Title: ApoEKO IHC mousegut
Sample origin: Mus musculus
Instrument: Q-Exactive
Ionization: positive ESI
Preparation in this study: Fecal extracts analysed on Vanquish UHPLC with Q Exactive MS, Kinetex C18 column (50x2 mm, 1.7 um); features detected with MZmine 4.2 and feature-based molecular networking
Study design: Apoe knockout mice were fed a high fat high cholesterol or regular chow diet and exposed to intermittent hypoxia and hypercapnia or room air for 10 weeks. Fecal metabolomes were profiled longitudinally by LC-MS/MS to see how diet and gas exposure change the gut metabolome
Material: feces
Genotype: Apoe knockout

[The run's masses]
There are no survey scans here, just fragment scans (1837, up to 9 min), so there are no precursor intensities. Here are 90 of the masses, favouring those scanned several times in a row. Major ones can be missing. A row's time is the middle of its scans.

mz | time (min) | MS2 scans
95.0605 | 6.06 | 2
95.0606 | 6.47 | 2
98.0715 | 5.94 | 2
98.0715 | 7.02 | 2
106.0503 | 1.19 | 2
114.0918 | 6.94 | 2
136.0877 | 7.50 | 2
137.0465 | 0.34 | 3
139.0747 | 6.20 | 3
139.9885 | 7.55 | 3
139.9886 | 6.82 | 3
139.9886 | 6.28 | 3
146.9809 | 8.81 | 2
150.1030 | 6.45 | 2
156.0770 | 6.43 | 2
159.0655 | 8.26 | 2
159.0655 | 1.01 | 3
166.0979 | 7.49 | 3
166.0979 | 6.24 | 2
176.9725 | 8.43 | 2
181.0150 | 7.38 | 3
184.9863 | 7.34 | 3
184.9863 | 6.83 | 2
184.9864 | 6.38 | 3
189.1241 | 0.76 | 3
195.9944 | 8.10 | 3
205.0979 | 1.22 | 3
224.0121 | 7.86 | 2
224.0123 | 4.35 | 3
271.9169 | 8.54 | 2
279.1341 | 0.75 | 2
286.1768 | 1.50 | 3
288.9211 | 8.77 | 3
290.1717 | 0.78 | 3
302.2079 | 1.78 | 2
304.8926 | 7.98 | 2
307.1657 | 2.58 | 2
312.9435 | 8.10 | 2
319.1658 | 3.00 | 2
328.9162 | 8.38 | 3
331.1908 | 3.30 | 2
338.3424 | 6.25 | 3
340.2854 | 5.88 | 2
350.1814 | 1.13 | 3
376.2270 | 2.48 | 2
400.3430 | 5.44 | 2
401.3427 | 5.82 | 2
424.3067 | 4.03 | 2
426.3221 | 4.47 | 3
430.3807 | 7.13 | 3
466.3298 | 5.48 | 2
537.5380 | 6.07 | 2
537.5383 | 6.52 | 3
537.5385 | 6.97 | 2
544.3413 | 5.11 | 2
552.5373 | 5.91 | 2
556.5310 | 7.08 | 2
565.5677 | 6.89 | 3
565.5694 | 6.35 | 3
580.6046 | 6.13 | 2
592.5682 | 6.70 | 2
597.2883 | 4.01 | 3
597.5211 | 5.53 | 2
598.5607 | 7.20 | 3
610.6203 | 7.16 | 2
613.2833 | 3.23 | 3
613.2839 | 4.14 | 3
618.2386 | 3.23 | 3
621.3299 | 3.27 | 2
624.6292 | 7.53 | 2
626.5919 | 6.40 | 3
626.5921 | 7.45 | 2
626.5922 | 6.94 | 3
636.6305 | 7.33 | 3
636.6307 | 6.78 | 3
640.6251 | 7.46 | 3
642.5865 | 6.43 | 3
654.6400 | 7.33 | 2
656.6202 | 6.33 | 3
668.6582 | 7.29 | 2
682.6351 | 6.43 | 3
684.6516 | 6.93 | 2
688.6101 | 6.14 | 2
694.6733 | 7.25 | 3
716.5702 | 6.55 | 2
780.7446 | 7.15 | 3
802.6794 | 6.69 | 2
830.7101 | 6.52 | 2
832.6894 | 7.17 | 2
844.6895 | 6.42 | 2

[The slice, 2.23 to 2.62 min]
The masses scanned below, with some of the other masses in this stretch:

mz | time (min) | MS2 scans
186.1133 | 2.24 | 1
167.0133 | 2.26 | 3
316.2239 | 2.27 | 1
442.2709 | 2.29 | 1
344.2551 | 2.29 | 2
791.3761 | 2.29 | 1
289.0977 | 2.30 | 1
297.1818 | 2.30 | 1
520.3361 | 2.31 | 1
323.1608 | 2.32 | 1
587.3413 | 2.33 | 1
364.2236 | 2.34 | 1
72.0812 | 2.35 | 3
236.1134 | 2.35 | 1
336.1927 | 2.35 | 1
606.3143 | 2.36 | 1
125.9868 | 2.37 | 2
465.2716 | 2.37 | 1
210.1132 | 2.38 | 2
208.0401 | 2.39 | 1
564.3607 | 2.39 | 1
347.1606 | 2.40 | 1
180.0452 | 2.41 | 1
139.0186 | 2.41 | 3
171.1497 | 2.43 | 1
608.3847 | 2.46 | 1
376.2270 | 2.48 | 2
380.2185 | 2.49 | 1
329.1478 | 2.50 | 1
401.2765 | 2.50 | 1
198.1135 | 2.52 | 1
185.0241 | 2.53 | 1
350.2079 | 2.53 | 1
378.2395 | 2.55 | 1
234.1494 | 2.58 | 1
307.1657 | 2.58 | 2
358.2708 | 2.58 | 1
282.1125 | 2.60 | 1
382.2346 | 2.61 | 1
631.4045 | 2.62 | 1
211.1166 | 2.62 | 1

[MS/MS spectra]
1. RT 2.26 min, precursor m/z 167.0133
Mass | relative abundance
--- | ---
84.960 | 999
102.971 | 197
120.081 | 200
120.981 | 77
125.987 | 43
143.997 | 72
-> Reads as calcium adduct ion (CaC5H7N2O2+). Confidence 0.86.

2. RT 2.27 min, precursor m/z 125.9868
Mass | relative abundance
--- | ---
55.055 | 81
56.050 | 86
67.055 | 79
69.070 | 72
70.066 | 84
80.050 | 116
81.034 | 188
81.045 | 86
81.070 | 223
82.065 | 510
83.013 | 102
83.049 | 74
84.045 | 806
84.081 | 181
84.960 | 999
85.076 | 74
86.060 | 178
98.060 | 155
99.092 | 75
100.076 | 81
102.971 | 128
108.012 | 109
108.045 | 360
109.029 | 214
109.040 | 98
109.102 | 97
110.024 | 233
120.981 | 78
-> No confident formula. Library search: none.

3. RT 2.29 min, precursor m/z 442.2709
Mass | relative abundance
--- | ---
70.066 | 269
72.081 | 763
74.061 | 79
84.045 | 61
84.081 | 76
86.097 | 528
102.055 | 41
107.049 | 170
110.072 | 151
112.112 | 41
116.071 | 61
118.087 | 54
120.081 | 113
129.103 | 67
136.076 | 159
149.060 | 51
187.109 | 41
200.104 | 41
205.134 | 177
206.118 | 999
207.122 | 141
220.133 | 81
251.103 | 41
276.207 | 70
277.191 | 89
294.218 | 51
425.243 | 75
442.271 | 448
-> C25H36N3O4+; most likely C25H35N3O4 as [M+H]+. No structure assigned. Confidence 0.84. Class: Phenols.
Structure candidates for C25H35N3O4 [M+H]+, most likely first: NCCCCN(CCCNC(=O)CCc1ccc(O)cc1)C(=O)CCc1ccc(O)cc1 (in silico) (9%); O=C(CCc1ccc(O)cc1)NCCCCNCCCNC(=O)CCc1ccc(O)cc1 (in silico) (5%); none of these (86%)
Peak formulas, by exact mass: 442.271 C25H36N3O4+ precursor; 425.243 C25H33N2O4+ (NH3 lost); 294.218 C16H28N3O2+ (C9H8O2 lost); 277.191 C16H25N2O2+ (C9H11NO2 lost); 276.207 C16H26N3O+ (C9H10O3 lost); 251.103 C12H15N2O4+ (C13H21N lost); 220.133 C13H18NO2+; 206.118 C12H16NO2+; 205.134 C12H17N2O+; 200.104 C8H14N3O3+; 187.109 C8H15N2O3+; 149.060 C9H9O2+; 136.076 C8H10NO+; 129.103 C6H13N2O+; 120.081 C8H10N+; 118.087 C5H12NO2+; 116.071 C5H10NO2+; 112.112 C7H14N+; 110.072 C5H8N3+; 107.049 C7H7O+; 102.055 C4H8NO2+; 86.097 C5H12N+; 84.081 C5H10N+; 84.045 C4H6NO+; 74.061 C3H8NO+; 72.081 C4H10N+; 70.066 C4H8N+

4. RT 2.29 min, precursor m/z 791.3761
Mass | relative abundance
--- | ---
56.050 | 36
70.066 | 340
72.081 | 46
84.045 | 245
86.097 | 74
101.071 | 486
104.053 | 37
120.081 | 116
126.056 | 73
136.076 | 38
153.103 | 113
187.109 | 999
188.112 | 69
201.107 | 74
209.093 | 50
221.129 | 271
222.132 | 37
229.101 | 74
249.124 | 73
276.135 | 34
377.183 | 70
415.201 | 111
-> Small ions: 153.103 C8H13N2O+, 126.056 C6H8NO2+, 120.081 C8H10N+, 101.071 C4H9N2O+, 86.097 C5H12N+, 84.045 C4H6NO+, 70.066 C4H8N+. No confident formula. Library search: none.

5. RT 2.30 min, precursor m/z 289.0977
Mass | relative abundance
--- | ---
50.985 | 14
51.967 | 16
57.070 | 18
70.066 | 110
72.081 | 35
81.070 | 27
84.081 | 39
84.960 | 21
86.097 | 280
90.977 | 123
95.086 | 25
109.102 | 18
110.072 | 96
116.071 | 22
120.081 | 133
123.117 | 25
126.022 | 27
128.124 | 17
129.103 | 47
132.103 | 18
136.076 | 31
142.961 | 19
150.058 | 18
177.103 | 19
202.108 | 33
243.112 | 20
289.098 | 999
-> Small ions: 136.076 C8H10NO+, 132.103 C6H14NO2+, 129.103 C6H13N2O+, 123.117 C9H15+, 120.081 C8H10N+, 116.071 C5H10NO2+, 110.072 C5H8N3+, 109.102 C8H13+, 95.086 C7H11+, 86.097 C5H12N+, 84.081 C5H10N+, 81.070 C6H9+, 72.081 C4H10N+, 70.066 C4H8N+, 57.070 C4H9+. No confident formula. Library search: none.

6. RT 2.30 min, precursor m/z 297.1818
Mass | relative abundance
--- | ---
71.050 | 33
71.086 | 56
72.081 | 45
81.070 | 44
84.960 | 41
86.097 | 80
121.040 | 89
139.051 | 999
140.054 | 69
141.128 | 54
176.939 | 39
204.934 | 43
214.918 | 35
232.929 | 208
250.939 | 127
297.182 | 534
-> Tentative composition C15H25N2O4+. The call may need more than this one scan. Confidence 0.76.
Peak formulas, by exact mass: 297.182 C15H25N2O4+ precursor; 141.128 C9H17O+ (C6H8N2O3 lost); 139.051 C6H7N2O2+ (C9H18O2 lost); 121.040 C6H5N2O+ (C9H20O3 lost); 86.097 C5H12N+; 81.070 C6H9+; 72.081 C4H10N+; 71.086 C5H11+

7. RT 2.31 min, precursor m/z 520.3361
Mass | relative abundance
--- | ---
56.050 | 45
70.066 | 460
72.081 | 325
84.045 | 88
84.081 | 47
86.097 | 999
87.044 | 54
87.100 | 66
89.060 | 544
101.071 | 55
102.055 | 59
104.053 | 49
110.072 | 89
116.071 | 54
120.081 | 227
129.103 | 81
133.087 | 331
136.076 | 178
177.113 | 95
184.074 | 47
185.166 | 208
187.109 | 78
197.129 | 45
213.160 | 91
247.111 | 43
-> Tentative composition C22H50NO12+. Confidence 0.81. Class: Organooxygen compounds.
Peak formulas, by exact mass: 177.113 C8H17O4+; 133.087 C6H13O3+; 89.060 C4H9O2+; 87.044 C4H7O2+

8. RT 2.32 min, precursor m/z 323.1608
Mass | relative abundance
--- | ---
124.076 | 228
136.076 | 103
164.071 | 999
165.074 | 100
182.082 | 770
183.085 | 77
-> Tentative composition C16H23N2O5+. Confidence 0.51.
Peak formulas, by exact mass: 182.082 C9H12NO3+ (C7H11NO2 lost); 164.071 C9H10NO2+ (C7H13NO3 lost); 136.076 C8H10NO+ (C8H13NO4 lost); 124.076 C7H10NO+ (C9H13NO4 lost)

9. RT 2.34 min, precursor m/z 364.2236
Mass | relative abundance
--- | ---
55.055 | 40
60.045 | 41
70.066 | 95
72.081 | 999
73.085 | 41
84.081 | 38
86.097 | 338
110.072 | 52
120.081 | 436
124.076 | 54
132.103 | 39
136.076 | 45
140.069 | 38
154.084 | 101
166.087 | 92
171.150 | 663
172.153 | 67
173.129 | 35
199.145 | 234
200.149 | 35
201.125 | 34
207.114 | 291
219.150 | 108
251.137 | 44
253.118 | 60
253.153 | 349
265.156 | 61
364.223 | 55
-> [M+H]+ of C19H29N3O4; probably Val-Val-Phe, CC(C)C(N)C(=O)NC(C(=O)NC(Cc1ccccc1)C(=O)O)C(C)C or a near isomer. Confidence 0.72. Class: Polypeptides.
Peak formulas, by exact mass: 364.223 C19H30N3O4+ precursor; 265.156 C14H21N2O3+ (C5H9NO lost); 253.118 C12H17N2O4+ (C7H13N lost); 219.150 C13H19N2O+ (C6H11NO3 lost); 207.114 C11H15N2O2+ (C8H15NO2 lost); 199.145 C10H19N2O2+ (C9H11NO2 lost); 171.150 C9H19N2O+ (C10H11NO3 lost); 166.087 C9H12NO2+ (C10H18N2O2 lost); 136.076 C8H10NO+; 124.076 C7H10NO+; 120.081 C8H10N+; 110.072 C5H8N3+; 86.097 C5H12N+; 72.081 C4H10N+; 70.066 C4H8N+; 60.045 C2H6NO+; 55.055 C4H7+

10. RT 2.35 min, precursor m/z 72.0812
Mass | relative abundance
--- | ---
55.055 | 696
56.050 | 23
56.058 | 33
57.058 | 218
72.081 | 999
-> Tentative composition C4H10N+. Possibly formed in the source. Confidence 0.87.
Peak formulas, by exact mass: 72.081 C4H10N+ precursor; 55.055 C4H7+ (NH3 lost)

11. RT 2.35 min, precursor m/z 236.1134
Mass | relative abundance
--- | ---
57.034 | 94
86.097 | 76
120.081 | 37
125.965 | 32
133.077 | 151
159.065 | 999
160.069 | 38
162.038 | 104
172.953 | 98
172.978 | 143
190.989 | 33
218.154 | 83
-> Tentatively triacetin, CC(=O)OCC(COC(C)=O)OC(C)=O (C9H14O6, [M+NH4]+). Confidence 0.70.
Structure candidates for C9H14O6 [M+NH4]+, most likely first: triacetin, CC(=O)OCC(COC(C)=O)OC(C)=O (70%); 1,1-diacetyloxypropan-2-yl acetate, CC(=O)OC(C)C(OC(C)=O)OC(C)=O (4%); none of these (26%)
Peak formulas, by exact mass: 159.065 C7H11O4+ (C2H7NO2 lost); 57.034 C3H5O+ (C6H13NO5 lost)

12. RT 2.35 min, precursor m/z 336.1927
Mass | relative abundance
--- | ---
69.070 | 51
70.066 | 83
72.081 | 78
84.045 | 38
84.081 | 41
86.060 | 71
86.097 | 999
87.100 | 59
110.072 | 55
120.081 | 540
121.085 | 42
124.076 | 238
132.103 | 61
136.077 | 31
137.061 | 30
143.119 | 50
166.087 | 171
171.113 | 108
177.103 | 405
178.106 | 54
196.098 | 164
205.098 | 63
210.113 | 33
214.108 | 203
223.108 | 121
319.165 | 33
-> [M+H]+ of C17H25N3O4; a weak lead is Leu-Gly-Phe, CC(C)CC(N)C(=O)NCC(=O)NC(Cc1ccccc1)C(=O)O or something close to it. Confidence 0.51.
Structure candidates for C17H25N3O4 [M+H]+, most likely first: Leu-Gly-Phe, CC(C)CC(N)C(=O)NCC(=O)NC(Cc1ccccc1)C(=O)O (14%); Ile-Gly-Phe, CCC(C)C(N)C(=O)NCC(=O)NC(Cc1ccccc1)C(=O)O (6%); Gly-Leu-Phe, CC(C)CC(NC(=O)CN)C(=O)NC(Cc1ccccc1)C(=O)O (5%); none of these (75%)
Peak formulas, by exact mass: 223.108 C11H15N2O3+ (C6H11NO lost); 214.108 C10H16NO4+ (C7H10N2 lost); 205.098 C11H13N2O2+ (C6H13NO2 lost); 196.098 C10H14NO3+ (C7H12N2O lost); 177.103 C10H13N2O+ (C7H13NO3 lost); 171.113 C8H15N2O2+ (C9H11NO2 lost); 166.087 C9H12NO2+ (C8H14N2O2 lost); 143.119 C7H15N2O+ (C10H11NO3 lost); 132.103 C6H14NO2+; 124.076 C7H10NO+; 120.081 C8H10N+; 110.072 C5H8N3+; 86.097 C5H12N+; 86.060 C4H8NO+; 84.081 C5H10N+; 72.081 C4H10N+; 70.066 C4H8N+; 69.070 C5H9+

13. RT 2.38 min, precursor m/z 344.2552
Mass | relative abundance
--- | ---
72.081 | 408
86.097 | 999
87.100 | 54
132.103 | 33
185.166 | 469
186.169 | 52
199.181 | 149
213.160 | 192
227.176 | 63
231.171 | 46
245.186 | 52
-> C17H34N3O4+; most likely C17H33N3O4 as [M+H]+. No structure assigned. Confidence 0.99. Class: Polypeptides.
Structure candidates for C17H33N3O4 [M+H]+, most likely first: Val-Ile-Ile, CCC(C)C(NC(=O)C(NC(=O)C(N)C(C)C)C(C)CC)C(=O)O (6%); Val-Ile-Leu, CCC(C)C(NC(=O)C(N)C(C)C)C(=O)NC(CC(C)C)C(=O)O (4%); Val-Leu-Ile, CCC(C)C(NC(=O)C(CC(C)C)NC(=O)C(N)C(C)C)C(=O)O (3%); none of these (87%)
Peak formulas, by exact mass: 245.186 C12H25N2O3+ (C5H9NO lost); 231.171 C11H23N2O3+ (C6H11NO lost); 227.176 C12H23N2O2+ (C5H11NO2 lost); 213.160 C11H21N2O2+ (C6H13NO2 lost); 199.181 C11H23N2O+ (C6H11NO3 lost); 185.166 C10H21N2O+ (C7H13NO3 lost); 86.097 C5H12N+; 72.081 C4H10N+

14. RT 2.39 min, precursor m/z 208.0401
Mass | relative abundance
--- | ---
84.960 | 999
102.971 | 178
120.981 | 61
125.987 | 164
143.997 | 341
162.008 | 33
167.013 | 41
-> Reads as calcium adduct ion (CaC7H10N3O2+). Confidence 0.80.

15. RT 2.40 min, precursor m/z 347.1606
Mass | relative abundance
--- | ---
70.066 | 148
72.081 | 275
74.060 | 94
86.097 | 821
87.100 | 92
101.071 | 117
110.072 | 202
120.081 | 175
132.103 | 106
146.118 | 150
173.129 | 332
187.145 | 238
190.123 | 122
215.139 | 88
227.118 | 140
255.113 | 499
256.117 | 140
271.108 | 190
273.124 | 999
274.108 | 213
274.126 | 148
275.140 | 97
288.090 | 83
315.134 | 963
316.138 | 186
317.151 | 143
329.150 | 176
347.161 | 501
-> Tentative composition C18H23N2O5+. The call may need more than this one scan. Confidence 0.53.
Peak formulas, by exact mass: 347.161 C18H23N2O5+ precursor; 329.150 C18H21N2O4+ (H2O lost); 317.151 C17H21N2O4+ (CH2O lost); 315.134 C17H19N2O4+ (CH4O lost); 275.140 C15H19N2O3+ (C3H4O2 lost); 274.108 C15H16NO4+ (C3H7NO lost); 273.124 C15H17N2O3+ (C3H6O2 lost); 271.108 C15H15N2O3+ (C3H8O2 lost); 255.113 C15H15N2O2+ (C3H8O3 lost); 227.118 C14H15N2O+ (C4H8O4 lost); 215.139 C10H19N2O3+ (C8H4O2 lost); 190.123 C12H16NO+ (C6H7NO4 lost); 173.129 C8H17N2O2+ (C10H6O3 lost); 146.118 C7H16NO2+; 132.103 C6H14NO2+; 120.081 C8H10N+; 101.071 C4H9N2O+; 86.097 C5H12N+; 74.060 C3H8NO+; 72.081 C4H10N+; 70.066 C4H8N+

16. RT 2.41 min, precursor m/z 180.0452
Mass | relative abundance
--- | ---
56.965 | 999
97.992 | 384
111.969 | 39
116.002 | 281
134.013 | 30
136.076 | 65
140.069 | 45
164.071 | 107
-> Reads as calcium adduct ion (CaC6H10N3O+). Confidence 0.52.

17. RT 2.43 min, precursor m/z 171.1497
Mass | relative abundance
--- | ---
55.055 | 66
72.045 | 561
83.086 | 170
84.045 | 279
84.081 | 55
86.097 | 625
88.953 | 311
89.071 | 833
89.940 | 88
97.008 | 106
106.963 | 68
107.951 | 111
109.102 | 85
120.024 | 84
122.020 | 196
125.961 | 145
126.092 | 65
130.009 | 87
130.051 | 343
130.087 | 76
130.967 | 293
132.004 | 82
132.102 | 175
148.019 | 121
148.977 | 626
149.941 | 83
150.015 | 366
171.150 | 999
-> Tentative composition C9H19N2O+. A better scan would help confirm this.

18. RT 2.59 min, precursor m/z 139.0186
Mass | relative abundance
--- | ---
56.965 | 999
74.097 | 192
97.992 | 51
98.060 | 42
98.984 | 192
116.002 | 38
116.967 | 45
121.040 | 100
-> Reads as inorganic or metal-containing ion. A better scan would help confirm this. Confidence 0.78.

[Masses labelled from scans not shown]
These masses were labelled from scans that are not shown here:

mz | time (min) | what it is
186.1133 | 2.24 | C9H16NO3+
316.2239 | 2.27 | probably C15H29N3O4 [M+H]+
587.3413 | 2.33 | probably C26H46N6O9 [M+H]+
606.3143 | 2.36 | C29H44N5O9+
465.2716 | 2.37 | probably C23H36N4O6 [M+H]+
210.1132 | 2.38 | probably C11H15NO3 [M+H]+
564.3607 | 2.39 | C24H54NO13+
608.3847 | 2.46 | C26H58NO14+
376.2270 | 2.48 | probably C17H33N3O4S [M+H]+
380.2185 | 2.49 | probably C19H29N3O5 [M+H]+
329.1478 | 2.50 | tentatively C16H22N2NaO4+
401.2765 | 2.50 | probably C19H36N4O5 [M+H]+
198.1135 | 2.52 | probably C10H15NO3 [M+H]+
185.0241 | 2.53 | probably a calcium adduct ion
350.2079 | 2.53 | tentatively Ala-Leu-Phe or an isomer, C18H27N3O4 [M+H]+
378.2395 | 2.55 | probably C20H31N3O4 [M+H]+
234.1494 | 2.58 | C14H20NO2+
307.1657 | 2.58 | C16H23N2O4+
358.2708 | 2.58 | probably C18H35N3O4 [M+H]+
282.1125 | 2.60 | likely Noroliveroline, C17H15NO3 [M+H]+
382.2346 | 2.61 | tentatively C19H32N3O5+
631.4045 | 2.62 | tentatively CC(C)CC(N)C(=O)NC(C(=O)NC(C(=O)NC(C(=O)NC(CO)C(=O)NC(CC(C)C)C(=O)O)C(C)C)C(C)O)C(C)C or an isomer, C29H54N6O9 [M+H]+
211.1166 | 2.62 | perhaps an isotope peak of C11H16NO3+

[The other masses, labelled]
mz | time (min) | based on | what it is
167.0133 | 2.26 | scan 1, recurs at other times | probably a calcium adduct ion (perhaps background, or a peak's tail)
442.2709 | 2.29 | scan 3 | probably C25H35N3O4 [M+H]+
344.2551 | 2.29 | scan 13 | probably C17H33N3O4 [M+H]+
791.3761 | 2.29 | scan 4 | unknown
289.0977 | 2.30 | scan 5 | unknown
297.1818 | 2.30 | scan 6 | tentatively C15H25N2O4+
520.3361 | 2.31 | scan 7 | tentatively C22H50NO12+
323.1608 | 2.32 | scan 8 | tentatively C16H23N2O5+
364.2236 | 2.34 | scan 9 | likely Val-Val-Phe or an isomer, C19H29N3O4 [M+H]+
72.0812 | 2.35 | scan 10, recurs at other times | tentatively C4H10N+ (perhaps background, or a peak's tail)
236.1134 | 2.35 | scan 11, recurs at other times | tentatively triacetin, C9H14O6 [M+NH4]+ (perhaps background, or a peak's tail)
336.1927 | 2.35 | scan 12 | tentatively Leu-Gly-Phe or an isomer, C17H25N3O4 [M+H]+
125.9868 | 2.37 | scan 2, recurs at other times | unknown (perhaps background, or a peak's tail)
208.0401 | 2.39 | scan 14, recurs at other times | probably a calcium adduct ion (perhaps background, or a peak's tail)
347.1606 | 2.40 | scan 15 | tentatively C18H23N2O5+
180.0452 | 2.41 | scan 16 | probably a calcium adduct ion
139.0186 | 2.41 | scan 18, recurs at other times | probably an inorganic or metal-containing ion (perhaps background, or a peak's tail)
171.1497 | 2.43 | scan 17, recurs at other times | tentatively C9H19N2O+ (perhaps background, or a peak's tail)